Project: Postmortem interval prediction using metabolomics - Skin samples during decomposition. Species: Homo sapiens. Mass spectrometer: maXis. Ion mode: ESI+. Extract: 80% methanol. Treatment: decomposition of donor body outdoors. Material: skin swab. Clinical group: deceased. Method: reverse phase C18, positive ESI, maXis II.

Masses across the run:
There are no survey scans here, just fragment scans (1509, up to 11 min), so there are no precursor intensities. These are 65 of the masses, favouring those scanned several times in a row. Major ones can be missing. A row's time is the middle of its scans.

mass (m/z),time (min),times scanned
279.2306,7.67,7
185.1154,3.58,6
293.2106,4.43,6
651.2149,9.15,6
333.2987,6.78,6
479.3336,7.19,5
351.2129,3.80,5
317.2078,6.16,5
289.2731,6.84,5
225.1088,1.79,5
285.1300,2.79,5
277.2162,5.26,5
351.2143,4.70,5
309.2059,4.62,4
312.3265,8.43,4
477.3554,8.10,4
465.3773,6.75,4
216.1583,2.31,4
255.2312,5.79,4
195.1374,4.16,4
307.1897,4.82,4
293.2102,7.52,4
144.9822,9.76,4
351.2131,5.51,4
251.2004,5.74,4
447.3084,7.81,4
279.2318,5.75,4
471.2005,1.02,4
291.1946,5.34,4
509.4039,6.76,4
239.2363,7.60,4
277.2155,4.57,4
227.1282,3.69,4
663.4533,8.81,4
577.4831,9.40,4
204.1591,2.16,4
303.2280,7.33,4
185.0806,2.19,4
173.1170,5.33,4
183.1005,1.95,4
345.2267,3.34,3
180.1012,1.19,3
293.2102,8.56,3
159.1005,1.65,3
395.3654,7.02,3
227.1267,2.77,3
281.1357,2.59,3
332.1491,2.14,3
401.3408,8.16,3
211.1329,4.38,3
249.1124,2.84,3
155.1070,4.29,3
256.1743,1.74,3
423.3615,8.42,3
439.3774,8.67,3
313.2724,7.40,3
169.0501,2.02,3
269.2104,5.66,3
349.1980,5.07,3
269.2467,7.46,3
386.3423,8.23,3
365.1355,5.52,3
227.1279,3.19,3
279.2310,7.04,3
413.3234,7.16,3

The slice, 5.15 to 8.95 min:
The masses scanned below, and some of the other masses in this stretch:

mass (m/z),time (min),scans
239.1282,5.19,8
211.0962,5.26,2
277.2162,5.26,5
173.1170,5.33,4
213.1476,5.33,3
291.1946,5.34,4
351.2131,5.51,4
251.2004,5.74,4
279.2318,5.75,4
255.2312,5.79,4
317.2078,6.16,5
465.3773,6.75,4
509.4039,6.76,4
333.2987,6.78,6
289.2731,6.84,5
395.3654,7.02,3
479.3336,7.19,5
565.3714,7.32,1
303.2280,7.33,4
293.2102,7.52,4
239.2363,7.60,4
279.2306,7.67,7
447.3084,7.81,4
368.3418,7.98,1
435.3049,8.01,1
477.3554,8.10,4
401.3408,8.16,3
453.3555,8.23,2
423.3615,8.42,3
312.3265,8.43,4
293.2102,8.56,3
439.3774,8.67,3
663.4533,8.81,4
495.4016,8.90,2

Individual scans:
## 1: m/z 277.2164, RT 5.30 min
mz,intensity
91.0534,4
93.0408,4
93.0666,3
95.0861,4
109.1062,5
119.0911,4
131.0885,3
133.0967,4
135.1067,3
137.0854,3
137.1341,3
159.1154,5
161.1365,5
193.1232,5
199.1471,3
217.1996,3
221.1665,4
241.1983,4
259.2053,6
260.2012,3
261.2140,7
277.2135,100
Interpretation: Ion formula probably C18H29O2+.

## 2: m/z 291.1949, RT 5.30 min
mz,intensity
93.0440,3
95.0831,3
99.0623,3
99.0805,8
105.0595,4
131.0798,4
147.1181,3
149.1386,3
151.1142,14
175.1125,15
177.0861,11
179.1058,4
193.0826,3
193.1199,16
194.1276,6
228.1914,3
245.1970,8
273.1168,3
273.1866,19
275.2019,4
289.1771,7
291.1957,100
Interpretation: Ion formula probably C18H27O3+.

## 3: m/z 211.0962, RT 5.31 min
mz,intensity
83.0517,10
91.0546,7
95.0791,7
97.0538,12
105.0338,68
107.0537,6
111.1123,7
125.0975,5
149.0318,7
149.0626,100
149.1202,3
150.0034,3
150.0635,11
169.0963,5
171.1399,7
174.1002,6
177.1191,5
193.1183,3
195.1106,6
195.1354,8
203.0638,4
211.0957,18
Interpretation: Composition C11H15O4+; not identified further. A better scan would help confirm this. Some main peaks are unassigned, so the spectrum may be mixed.

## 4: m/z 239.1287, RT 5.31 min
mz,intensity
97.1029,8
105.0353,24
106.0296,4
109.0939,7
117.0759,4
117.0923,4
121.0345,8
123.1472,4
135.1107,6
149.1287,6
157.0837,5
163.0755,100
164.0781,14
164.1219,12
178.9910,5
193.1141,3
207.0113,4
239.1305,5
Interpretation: C13H19O4+; most likely C13H18O4 as [M+H]+. No structure assigned. Estimated probability 0.92. Likely class: Benzene and substituted derivatives. A better scan would help confirm this.
Fragment ions: 97.1029 = C7H13+; 105.0353 = C7H5O+; 117.0923 = C6H13O2+; 163.0755 = C10H11O2+ loss of C3H8O2; 239.1305 = C13H19O4+ precursor
Candidates for C13H18O4 [M+H]+, with the chance of each: 0.17 1-(2-hydroxypropoxy)propan-2-yl benzoate, CC(O)COCC(C)OC(=O)c1ccccc1; 0.08 1-(1-hydroxypropan-2-yloxy)propan-2-yl benzoate, CC(CO)OCC(C)OC(=O)c1ccccc1; 0.08 2-(2-hydroxypropoxy)propyl benzoate, CC(O)COC(C)COC(=O)c1ccccc1; 0.05 3-(3-hydroxypropoxy)propyl benzoate, O=C(OCCCOCCCO)c1ccccc1; 0.04 2-(1-hydroxypropan-2-yloxy)propyl benzoate, CC(CO)OC(C)COC(=O)c1ccccc1; 0.58 something else

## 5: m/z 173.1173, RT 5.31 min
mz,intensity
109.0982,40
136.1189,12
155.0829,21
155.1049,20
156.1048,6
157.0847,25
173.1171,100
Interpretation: Composition C9H17O3+; not identified further. A better scan would help confirm this.

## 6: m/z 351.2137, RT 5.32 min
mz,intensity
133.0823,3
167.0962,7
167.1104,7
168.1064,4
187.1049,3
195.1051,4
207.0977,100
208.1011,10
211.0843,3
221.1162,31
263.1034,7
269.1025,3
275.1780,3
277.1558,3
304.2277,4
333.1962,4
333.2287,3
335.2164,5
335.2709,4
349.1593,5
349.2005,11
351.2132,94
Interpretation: Ion formula probably C20H31O5+. A better scan would help confirm this.

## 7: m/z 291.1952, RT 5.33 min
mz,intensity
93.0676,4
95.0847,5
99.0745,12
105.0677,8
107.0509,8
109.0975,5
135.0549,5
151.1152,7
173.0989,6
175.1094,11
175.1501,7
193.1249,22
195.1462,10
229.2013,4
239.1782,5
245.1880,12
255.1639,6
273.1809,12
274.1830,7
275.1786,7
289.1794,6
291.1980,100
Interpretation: Ion formula probably C18H27O3+.

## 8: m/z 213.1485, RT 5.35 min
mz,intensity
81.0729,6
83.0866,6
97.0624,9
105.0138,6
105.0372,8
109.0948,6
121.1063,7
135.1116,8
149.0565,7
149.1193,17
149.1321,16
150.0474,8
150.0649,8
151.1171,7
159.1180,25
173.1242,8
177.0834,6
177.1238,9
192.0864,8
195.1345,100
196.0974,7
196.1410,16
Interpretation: Composition C12H21O3+; not identified further.

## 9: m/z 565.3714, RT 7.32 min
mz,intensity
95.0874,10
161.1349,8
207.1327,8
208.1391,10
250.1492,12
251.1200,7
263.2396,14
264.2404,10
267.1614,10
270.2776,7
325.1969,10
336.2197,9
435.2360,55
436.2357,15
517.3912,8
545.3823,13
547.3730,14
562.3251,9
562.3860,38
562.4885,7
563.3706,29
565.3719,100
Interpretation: Fragments with one fitting formula: 95.0874 C7H11+. No confident formula. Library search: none.

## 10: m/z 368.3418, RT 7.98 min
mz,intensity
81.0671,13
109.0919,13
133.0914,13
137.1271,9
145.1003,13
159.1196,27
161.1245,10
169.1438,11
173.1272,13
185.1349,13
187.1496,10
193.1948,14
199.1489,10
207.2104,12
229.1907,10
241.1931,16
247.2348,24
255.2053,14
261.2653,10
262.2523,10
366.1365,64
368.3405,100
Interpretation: No confident formula. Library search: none.

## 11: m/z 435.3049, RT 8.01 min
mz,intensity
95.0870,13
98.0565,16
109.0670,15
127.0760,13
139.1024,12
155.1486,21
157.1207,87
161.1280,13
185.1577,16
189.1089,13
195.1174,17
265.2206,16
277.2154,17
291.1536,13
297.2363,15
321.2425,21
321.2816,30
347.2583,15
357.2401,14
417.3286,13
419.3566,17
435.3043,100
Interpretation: Fragments with one fitting formula: 95.0870 C7H11+. No confident formula. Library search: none.

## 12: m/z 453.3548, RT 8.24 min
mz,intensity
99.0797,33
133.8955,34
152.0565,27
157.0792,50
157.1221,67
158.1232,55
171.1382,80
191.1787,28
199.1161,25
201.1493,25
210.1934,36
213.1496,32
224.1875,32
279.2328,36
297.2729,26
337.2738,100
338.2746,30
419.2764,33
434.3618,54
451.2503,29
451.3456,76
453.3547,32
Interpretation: Ion formula probably C27H49O5+.

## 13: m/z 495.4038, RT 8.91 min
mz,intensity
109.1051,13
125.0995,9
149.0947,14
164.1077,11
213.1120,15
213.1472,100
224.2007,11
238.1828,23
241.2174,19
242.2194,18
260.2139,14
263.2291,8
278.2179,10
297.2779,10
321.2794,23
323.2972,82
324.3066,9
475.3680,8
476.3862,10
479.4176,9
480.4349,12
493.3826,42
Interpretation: Ion formula probably C30H55O5+. Estimated probability 0.54.
Fragment ions: 149.0947 = C10H13O+; 213.1120 = C11H17O4+; 213.1472 = C12H21O3+; 241.2174 = C15H29O2+; 297.2779 = C19H37O2+; 321.2794 = C21H37O2+; 323.2972 = C21H39O2+

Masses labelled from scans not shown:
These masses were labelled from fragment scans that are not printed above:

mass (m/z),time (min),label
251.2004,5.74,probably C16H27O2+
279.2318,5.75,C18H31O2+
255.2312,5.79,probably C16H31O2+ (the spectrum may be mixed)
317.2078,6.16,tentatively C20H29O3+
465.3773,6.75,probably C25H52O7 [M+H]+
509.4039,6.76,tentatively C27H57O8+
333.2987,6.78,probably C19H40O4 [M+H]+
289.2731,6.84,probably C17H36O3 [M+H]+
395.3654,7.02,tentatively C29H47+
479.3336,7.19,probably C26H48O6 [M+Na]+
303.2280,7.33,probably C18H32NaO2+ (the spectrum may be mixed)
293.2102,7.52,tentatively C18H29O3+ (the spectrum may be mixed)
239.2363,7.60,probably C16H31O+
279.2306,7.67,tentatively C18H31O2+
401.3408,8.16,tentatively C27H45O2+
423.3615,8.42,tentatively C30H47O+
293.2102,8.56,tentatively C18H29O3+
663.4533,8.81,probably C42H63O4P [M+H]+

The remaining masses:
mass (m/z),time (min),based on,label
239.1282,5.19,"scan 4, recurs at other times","probably C13H18O4 [M+H]+ (perhaps background, or a peak's tail)"
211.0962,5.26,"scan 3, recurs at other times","probably C11H15O4+ (the spectrum may be mixed) (perhaps background, or a peak's tail)"
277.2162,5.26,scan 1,tentatively C18H29O2+
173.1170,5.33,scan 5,probably C9H17O3+
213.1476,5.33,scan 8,probably C12H21O3+
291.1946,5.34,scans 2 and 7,tentatively C18H27O3+
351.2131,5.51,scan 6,tentatively C20H31O5+
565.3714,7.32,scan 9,not assigned
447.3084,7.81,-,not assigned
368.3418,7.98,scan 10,not assigned
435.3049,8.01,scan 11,not assigned
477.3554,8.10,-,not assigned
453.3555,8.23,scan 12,tentatively C27H49O5+
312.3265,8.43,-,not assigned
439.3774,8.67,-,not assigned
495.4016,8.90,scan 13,tentatively C30H55O5+